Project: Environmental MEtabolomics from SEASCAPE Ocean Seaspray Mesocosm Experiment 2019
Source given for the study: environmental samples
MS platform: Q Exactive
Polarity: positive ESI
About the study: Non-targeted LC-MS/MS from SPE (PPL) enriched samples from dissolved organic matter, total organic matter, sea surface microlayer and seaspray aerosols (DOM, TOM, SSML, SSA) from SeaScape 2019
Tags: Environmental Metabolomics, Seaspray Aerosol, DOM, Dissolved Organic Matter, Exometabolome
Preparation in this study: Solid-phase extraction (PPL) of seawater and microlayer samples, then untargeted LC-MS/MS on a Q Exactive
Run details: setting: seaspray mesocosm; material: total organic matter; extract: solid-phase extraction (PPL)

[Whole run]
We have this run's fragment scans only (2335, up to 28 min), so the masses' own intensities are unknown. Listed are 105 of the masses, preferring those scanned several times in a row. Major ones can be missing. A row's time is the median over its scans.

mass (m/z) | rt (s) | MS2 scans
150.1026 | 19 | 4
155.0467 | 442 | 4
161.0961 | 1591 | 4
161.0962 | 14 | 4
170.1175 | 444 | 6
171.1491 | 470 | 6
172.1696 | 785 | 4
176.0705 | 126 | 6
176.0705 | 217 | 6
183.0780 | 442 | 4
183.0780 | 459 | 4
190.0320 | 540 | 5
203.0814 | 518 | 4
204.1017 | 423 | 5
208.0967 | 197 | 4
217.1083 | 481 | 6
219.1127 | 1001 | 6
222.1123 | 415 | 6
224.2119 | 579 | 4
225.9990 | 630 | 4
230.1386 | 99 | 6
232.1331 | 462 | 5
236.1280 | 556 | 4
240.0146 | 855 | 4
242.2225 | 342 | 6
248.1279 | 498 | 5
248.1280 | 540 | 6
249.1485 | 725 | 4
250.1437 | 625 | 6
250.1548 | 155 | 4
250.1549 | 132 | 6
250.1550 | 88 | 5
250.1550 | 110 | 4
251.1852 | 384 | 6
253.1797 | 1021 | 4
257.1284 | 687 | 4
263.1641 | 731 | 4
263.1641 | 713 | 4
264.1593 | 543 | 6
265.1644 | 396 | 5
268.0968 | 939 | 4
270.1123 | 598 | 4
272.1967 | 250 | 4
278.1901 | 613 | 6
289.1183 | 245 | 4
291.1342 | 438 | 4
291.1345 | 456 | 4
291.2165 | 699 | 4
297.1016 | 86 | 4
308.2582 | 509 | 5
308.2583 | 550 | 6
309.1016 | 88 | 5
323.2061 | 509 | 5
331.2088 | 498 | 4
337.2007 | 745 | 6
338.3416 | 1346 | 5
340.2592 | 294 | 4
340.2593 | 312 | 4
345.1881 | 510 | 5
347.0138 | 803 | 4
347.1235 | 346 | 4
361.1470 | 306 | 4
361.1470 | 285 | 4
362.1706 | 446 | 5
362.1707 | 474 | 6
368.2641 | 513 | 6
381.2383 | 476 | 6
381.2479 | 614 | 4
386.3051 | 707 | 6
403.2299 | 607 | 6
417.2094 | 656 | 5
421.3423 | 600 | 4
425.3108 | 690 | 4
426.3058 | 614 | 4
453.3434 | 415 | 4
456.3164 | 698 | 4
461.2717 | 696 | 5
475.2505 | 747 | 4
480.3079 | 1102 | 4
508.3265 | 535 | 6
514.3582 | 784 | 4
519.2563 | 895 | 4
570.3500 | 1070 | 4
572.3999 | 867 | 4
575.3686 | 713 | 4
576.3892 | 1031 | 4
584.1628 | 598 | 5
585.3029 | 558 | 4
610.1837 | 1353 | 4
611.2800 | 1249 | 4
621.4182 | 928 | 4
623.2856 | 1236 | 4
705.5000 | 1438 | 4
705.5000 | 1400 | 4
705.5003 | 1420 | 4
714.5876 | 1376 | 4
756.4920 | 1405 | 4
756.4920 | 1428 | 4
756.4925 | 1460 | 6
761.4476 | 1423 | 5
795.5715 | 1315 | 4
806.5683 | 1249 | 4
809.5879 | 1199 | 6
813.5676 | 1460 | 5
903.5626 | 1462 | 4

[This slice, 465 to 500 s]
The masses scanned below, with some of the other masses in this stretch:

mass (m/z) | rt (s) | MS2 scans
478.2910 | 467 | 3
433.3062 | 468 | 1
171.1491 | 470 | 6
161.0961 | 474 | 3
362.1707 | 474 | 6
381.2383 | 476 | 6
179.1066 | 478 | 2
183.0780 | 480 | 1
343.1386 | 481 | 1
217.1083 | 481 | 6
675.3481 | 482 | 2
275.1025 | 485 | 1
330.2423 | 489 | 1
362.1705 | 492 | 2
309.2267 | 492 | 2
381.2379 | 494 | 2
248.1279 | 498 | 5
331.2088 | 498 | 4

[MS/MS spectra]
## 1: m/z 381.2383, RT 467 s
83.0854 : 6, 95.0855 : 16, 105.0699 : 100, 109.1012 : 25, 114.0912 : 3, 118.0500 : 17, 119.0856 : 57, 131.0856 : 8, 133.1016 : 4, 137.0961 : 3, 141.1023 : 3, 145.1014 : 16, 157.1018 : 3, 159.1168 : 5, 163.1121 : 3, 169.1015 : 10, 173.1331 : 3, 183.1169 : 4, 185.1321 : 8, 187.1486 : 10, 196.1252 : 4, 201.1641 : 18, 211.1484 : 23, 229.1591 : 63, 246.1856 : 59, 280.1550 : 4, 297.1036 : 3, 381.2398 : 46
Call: C20H33N2O5+ fits the precursor's mass; [M+H]+ of C20H32N2O5. Structure not assigned.
Assigned peaks:
  381.2398 = C20H33N2O5+ (precursor)
  280.1550 = C15H22NO4+
  246.1856 = C16H24NO+
  229.1591 = C16H21O+
  201.1641 = C15H21+
  187.1486 = C14H19+
  185.1321 = C14H17+
  169.1015 = C13H13+
  159.1168 = C12H15+
  145.1014 = C11H13+
  133.1016 = C10H13+
  131.0856 = C10H11+
  119.0856 = C9H11+
  118.0500 = C4H8NO3+
  109.1012 = C8H13+
  105.0699 = C8H9+
  95.0855 = C7H11+
  83.0854 = C6H11+

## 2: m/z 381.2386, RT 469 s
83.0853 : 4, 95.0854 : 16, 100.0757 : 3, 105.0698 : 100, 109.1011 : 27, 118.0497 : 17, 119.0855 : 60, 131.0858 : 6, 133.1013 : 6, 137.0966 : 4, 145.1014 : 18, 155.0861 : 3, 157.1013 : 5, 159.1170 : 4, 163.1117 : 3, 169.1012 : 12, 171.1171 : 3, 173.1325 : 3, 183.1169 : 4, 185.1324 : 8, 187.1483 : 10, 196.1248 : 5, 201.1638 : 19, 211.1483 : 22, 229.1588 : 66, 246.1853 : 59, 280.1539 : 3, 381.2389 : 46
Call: Formula only (level 4): C20H32N2O5, [M+H]+.
Assigned peaks:
  381.2389 = C20H33N2O5+ (precursor)
  246.1853 = C16H24NO+
  229.1588 = C16H21O+
  201.1638 = C15H21+
  187.1483 = C14H19+
  185.1324 = C14H17+
  183.1169 = C14H15+
  169.1012 = C13H13+
  159.1170 = C12H15+
  157.1013 = C12H13+
  145.1014 = C11H13+
  133.1013 = C10H13+
  131.0858 = C10H11+
  119.0855 = C9H11+
  118.0497 = C4H8NO3+
  109.1011 = C8H13+
  105.0698 = C8H9+
  95.0854 = C7H11+
  83.0853 = C6H11+

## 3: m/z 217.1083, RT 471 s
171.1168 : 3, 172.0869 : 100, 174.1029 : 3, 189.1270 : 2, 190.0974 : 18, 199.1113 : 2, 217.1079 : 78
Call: Likely formula C11H12N4O ([M+H]+, ion C11H13N4O+). Confidence 0.95.
Assigned peaks:
  217.1079 = C11H13N4O+ (precursor)
  190.0974 = C10H12N3O+ (loss of HCN)
  172.0869 = C10H10N3+ (loss of CH3NO)

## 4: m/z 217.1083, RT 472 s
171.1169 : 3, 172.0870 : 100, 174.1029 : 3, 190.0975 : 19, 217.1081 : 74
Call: Likely formula C11H12N4O ([M+H]+, ion C11H13N4O+). Confidence 0.95.
Assigned peaks:
  217.1081 = C11H13N4O+ (precursor)
  190.0975 = C10H12N3O+ (loss of HCN)
  172.0870 = C10H10N3+ (loss of CH3NO)

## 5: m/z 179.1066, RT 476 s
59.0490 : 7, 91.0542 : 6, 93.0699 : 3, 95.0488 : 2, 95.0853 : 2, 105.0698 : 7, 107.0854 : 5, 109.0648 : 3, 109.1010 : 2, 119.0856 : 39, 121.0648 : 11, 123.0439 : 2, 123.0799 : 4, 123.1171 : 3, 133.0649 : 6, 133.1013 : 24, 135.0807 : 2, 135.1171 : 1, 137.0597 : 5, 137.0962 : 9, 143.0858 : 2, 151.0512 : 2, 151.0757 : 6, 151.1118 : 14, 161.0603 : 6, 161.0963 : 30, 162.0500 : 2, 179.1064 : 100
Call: Ion formula C11H15O2+; adduct and structure open. Confidence 1.00.
Assigned peaks:
  179.1064 = C11H15O2+ (precursor)
  161.0963 = C11H13O+ (loss of H2O)
  151.1118 = C10H15O+ (loss of CO)
  151.0757 = C9H11O2+ (loss of C2H4)
  143.0858 = C11H11+ (loss of 2 H2O)
  137.0962 = C9H13O+ (loss of C2H2O)
  137.0597 = C8H9O2+ (loss of C3H6)
  135.0807 = C9H11O+ (loss of C2H4O)
  133.1013 = C10H13+ (loss of CH2O2)
  133.0649 = C9H9O+ (loss of C2H6O)
  123.1171 = C9H15+ (loss of C2O2)
  123.0799 = C8H11O+ (loss of C3H4O)
  123.0439 = C7H7O2+ (loss of C4H8)
  121.0648 = C8H9O+ (loss of C3H6O)
  119.0856 = C9H11+ (loss of C2H4O2)
  109.1010 = C8H13+ (loss of C3H2O2)
  109.0648 = C7H9O+ (loss of C4H6O)
  107.0854 = C8H11+ (loss of C3H4O2)
  105.0698 = C8H9+ (loss of C3H6O2)
  95.0853 = C7H11+ (loss of C4H4O2)
  95.0488 = C6H7O+ (loss of C5H8O)
  93.0699 = C7H9+ (loss of C4H6O2)
  91.0542 = C7H7+ (loss of C4H8O2)
  59.0490 = C3H7O+
Structure candidates for C11H16O3 [M+H-H2O]+, most likely first:
  Loliolide, CC1(C)CC(O)CC2(C)OC(=O)C=C12: 0.12
  other: 0.88

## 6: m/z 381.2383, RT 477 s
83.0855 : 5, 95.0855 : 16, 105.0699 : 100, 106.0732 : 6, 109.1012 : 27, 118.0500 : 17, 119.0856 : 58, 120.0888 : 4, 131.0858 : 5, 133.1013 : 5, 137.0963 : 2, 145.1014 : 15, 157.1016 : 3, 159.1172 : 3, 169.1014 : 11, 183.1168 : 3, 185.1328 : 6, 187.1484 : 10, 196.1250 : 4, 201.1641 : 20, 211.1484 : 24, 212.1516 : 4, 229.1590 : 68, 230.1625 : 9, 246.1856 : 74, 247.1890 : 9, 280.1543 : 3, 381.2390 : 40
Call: Formula C20H32N2O5 ([M+H]+), rings plus double bonds: 6. No structure assigned.
Assigned peaks:
  381.2390 = C20H33N2O5+ (precursor)
  246.1856 = C16H24NO+
  229.1590 = C16H21O+
  201.1641 = C15H21+
  187.1484 = C14H19+
  185.1328 = C14H17+
  169.1014 = C13H13+
  145.1014 = C11H13+
  133.1013 = C10H13+
  131.0858 = C10H11+
  119.0856 = C9H11+
  118.0500 = C4H8NO3+
  109.1012 = C8H13+
  105.0699 = C8H9+
  95.0855 = C7H11+
  83.0855 = C6H11+

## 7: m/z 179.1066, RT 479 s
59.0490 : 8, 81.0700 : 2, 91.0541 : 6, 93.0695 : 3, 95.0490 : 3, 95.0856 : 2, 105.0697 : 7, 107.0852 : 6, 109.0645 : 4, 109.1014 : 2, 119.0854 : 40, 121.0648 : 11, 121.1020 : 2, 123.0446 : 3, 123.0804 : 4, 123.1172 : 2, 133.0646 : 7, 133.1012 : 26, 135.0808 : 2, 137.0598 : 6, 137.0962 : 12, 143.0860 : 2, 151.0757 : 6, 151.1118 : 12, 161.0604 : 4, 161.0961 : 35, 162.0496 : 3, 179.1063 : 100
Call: Likely formula C11H14O2 ([M+H]+, ion C11H15O2+). Confidence 0.76.
Assigned peaks:
  179.1063 = C11H15O2+ (precursor)
  161.0961 = C11H13O+ (loss of H2O)
  151.1118 = C10H15O+ (loss of CO)
  151.0757 = C9H11O2+ (loss of C2H4)
  143.0860 = C11H11+ (loss of 2 H2O)
  137.0962 = C9H13O+ (loss of C2H2O)
  137.0598 = C8H9O2+ (loss of C3H6)
  135.0808 = C9H11O+ (loss of C2H4O)
  133.1012 = C10H13+ (loss of CH2O2)
  133.0646 = C9H9O+ (loss of C2H6O)
  123.1172 = C9H15+ (loss of C2O2)
  123.0804 = C8H11O+ (loss of C3H4O)
  123.0446 = C7H7O2+ (loss of C4H8)
  121.0648 = C8H9O+ (loss of C3H6O)
  119.0854 = C9H11+ (loss of C2H4O2)
  109.1014 = C8H13+ (loss of C3H2O2)
  109.0645 = C7H9O+ (loss of C4H6O)
  107.0852 = C8H11+ (loss of C3H4O2)
  105.0697 = C8H9+ (loss of C3H6O2)
  95.0856 = C7H11+ (loss of C4H4O2)
  95.0490 = C6H7O+ (loss of C5H8O)
  93.0695 = C7H9+ (loss of C4H6O2)
  91.0541 = C7H7+ (loss of C4H8O2)
  81.0700 = C6H9+ (loss of C5H6O2)
  59.0490 = C3H7O+
Structure candidates, most likely first:
  Loliolide, CC1(C)CC(O)CC2(C)OC(=O)C=C12 as [M+H-H2O]+: 0.19
  4a,7-dimethyl-6,8a-dihydro-5H-chromen-2-one, CC1=CC2OC(=O)C=CC2(C)CC1 as [M+H]+: 0.04
  other: 0.77

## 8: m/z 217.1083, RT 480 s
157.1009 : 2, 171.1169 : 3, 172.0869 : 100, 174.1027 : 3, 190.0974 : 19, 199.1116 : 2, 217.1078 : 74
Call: Likely formula C11H12N4O ([M+H]+, ion C11H13N4O+). Confidence 0.95.
Assigned peaks:
  217.1078 = C11H13N4O+ (precursor)
  190.0974 = C10H12N3O+ (loss of HCN)
  172.0869 = C10H10N3+ (loss of CH3NO)

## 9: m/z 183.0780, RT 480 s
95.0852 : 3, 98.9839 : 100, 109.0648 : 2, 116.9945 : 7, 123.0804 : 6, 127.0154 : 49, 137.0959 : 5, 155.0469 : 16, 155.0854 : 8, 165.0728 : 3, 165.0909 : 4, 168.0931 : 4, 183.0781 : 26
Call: Ion formula C11H12NaO+; adduct and structure open. This ion alone may not settle the call. Confidence 0.98.
Assigned peaks:
  183.0781 = C11H12NaO+ (precursor)
  155.0469 = C9H8NaO+ (loss of C2H4)
  127.0154 = C7H4NaO+ (loss of C4H8)
  123.0804 = C8H11O+ (loss of C3HNa)

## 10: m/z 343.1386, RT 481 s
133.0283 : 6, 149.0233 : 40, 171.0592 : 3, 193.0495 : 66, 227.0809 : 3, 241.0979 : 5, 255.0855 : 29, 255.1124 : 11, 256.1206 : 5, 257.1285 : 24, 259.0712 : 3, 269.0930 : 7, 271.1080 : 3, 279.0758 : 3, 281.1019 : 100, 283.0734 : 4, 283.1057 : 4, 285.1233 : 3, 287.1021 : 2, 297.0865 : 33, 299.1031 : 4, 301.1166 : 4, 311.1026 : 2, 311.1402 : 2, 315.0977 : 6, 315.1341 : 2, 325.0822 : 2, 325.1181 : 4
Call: Ion formula probably C16H23O8+. This ion alone may not settle the call. Confidence 0.79.
Assigned peaks:
  281.1019 = C14H17O6+ (loss of C2H6O2)
  255.0855 = C12H15O6+ (loss of C4H8O2)
  193.0495 = C10H9O4+
  149.0233 = C8H5O3+
  133.0283 = C8H5O2+

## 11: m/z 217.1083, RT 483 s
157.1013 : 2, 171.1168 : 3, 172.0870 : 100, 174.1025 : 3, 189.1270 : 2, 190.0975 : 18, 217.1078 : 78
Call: Likely formula C11H12N4O ([M+H]+, ion C11H13N4O+). Confidence 0.95.
Assigned peaks:
  217.1078 = C11H13N4O+ (precursor)
  190.0975 = C10H12N3O+ (loss of HCN)
  172.0870 = C10H10N3+ (loss of CH3NO)

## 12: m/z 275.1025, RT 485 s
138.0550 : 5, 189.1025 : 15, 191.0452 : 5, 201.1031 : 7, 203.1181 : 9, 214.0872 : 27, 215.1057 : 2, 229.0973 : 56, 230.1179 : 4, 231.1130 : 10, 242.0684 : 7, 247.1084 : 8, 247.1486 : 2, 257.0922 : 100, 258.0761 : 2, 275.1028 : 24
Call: Likely formula C14H14N2O4 ([M+H]+, ion C14H15N2O4+). Confidence 0.75.
Assigned peaks:
  275.1028 = C14H15N2O4+ (precursor)
  257.0922 = C14H13N2O3+ (loss of H2O)
  247.1084 = C13H15N2O3+ (loss of CO)
  231.1130 = C13H15N2O2+ (loss of CO2)
  229.0973 = C13H13N2O2+ (loss of CH2O2)
  203.1181 = C12H15N2O+ (loss of C2O3)
  201.1031 = C12H13N2O+ (loss of C2H2O3)
  191.0452 = C9H7N2O3+ (loss of C5H8O)
  189.1025 = C11H13N2O+ (loss of C3H2O3)
  138.0550 = C7H8NO2+

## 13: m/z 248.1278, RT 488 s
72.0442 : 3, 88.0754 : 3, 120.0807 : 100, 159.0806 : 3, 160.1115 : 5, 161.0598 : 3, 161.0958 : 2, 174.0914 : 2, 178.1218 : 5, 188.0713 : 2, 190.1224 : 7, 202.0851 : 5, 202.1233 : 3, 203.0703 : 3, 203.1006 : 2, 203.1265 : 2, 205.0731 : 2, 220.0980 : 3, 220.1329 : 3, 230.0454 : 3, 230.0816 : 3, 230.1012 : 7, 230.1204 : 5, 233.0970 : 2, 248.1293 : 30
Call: Likely formula C14H17NO3 ([M+H]+, ion C14H18NO3+). Confidence 0.90.
Assigned peaks:
  248.1293 = C14H18NO3+ (precursor)
  190.1224 = C12H16NO+ (loss of C2H2O2)
  178.1218 = C11H16NO+ (loss of C3H2O2)
  160.1115 = C11H14N+ (loss of C3H4O3)
  120.0807 = C8H10N+
Structure candidates for C14H17NO3 [M+H]+, most likely first:
  2-(3-methylbut-2-enoylamino)-3-phenylpropanoic acid, CC(C)=CC(=O)NC(Cc1ccccc1)C(=O)O: 0.20
  other: 0.80

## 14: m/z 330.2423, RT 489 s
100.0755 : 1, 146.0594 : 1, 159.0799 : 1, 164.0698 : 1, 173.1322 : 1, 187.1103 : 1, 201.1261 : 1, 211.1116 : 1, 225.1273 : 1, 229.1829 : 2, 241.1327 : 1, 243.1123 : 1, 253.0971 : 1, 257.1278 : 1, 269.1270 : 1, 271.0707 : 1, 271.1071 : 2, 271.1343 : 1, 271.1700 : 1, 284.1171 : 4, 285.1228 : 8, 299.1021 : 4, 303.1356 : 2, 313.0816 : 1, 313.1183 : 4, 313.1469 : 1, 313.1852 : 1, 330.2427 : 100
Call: Ion formula probably C21H32NO2+.

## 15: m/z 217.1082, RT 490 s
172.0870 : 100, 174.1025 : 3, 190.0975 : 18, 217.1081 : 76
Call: Likely formula C11H12N4O ([M+H]+, ion C11H13N4O+). Confidence 0.95.
Assigned peaks:
  217.1081 = C11H13N4O+ (precursor)
  190.0975 = C10H12N3O+ (loss of HCN)
  172.0870 = C10H10N3+ (loss of CH3NO)

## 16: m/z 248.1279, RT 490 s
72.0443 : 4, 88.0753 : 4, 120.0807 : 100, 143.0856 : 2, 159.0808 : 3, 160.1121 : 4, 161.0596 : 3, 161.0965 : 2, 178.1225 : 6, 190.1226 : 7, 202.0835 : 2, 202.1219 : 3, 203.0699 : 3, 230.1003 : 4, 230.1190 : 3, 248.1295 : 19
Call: Likely formula C14H17NO3 ([M+H]+, ion C14H18NO3+). Confidence 0.89.
Assigned peaks:
  248.1295 = C14H18NO3+ (precursor)
  190.1226 = C12H16NO+ (loss of C2H2O2)
  178.1225 = C11H16NO+ (loss of C3H2O2)
  120.0807 = C8H10N+
  72.0443 = C3H6NO+
Structure candidates for C14H17NO3 [M+H]+, most likely first:
  2-(3-methylbut-2-enoylamino)-3-phenylpropanoic acid, CC(C)=CC(=O)NC(Cc1ccccc1)C(=O)O: 0.19
  other: 0.81

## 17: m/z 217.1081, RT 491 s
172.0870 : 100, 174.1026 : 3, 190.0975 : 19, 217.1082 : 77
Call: Likely formula C11H12N4O ([M+H]+, ion C11H13N4O+). Confidence 0.95.
Assigned peaks:
  217.1082 = C11H13N4O+ (precursor)
  190.0975 = C10H12N3O+ (loss of HCN)
  172.0870 = C10H10N3+ (loss of CH3NO)

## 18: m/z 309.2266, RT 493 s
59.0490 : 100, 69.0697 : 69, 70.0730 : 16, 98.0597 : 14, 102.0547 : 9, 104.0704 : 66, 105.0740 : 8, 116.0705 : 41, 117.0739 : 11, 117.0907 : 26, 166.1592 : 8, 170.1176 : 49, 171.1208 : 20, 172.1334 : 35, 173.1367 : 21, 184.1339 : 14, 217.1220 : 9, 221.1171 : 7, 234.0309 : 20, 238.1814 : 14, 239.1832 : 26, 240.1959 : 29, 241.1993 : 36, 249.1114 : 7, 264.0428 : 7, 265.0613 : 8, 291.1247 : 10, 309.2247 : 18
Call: Ion formula probably C15H33O6+.

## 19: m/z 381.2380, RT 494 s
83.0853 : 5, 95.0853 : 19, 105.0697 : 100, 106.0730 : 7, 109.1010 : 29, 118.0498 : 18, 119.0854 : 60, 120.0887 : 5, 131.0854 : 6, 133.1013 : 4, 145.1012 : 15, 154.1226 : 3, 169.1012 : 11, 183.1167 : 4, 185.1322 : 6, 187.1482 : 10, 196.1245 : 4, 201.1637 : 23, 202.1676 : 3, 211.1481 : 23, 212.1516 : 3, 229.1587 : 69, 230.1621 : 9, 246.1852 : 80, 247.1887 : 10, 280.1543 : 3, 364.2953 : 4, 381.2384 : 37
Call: Ion C20H33N2O5+; neutral C20H32N2O5, RDBE 6; structure open.
Assigned peaks:
  381.2384 = C20H33N2O5+ (precursor)
  246.1852 = C16H24NO+
  229.1587 = C16H21O+
  201.1637 = C15H21+
  187.1482 = C14H19+
  185.1322 = C14H17+
  169.1012 = C13H13+
  145.1012 = C11H13+
  133.1013 = C10H13+
  131.0854 = C10H11+
  119.0854 = C9H11+
  118.0498 = C4H8NO3+
  109.1010 = C8H13+
  105.0697 = C8H9+
  95.0853 = C7H11+
  83.0853 = C6H11+

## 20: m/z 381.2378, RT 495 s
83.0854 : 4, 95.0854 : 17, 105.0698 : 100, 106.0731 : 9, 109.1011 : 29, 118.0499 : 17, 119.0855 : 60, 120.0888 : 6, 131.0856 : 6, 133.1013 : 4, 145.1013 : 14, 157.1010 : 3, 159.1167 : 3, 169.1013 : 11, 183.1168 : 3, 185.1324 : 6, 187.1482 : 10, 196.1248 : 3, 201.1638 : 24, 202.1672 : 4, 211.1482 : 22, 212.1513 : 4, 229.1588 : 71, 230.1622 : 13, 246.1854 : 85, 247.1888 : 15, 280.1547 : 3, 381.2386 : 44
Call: Tentative formulas, best first: C20H33N2O5+, score 0.89. The first would be C20H32N2O5 as [M+H]+. If C20H33N2O5+: peaks explained: 246.1854 C16H24NO+, 229.1588 C16H21O+, 201.1638 C15H21+, 187.1482 C14H19+, 185.1324 C14H17+, 169.1013 C13H13+, 145.1013 C11H13+, 133.1013 C10H13+, 131.0856 C10H11+, 119.0855 C9H11+, 118.0499 C4H8NO3+, 109.1011 C8H13+, 105.0698 C8H9+, 95.0854 C7H11+, 83.0854 C6H11+.

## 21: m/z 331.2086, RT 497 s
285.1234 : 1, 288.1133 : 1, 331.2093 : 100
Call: Ion formula C15H32NaO6+; adduct and structure open. This ion alone may not settle the call.

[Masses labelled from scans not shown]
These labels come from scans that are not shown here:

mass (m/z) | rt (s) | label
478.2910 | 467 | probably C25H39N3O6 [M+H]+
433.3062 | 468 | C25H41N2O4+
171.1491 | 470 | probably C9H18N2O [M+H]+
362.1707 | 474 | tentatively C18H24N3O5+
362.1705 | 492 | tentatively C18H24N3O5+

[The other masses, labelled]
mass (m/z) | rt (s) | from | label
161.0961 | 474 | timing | probably [M+H-H2O]+ of the molecule that gives 179.1066 (C11H14O2)
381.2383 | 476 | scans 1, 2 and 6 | probably C20H32N2O5 [M+H]+
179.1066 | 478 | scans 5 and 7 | probably C11H14O2 [M+H]+
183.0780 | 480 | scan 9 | probably C11H12NaO+
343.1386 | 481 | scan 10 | tentatively C16H23O8+
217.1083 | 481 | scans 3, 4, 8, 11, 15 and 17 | probably C11H12N4O [M+H]+
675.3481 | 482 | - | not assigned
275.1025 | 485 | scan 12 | probably C14H14N2O4 [M+H]+
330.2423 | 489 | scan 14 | tentatively C21H32NO2+
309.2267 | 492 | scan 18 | tentatively C15H33O6+
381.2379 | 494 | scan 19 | C20H33N2O5+
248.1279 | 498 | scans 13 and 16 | probably C14H17NO3 [M+H]+
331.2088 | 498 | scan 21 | probably C15H32NaO6+

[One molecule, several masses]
- At 478 s, 2 masses probably come from one molecule, C11H14O2: 179.1066 [M+H]+ and 161.0961 [M+H-H2O]+.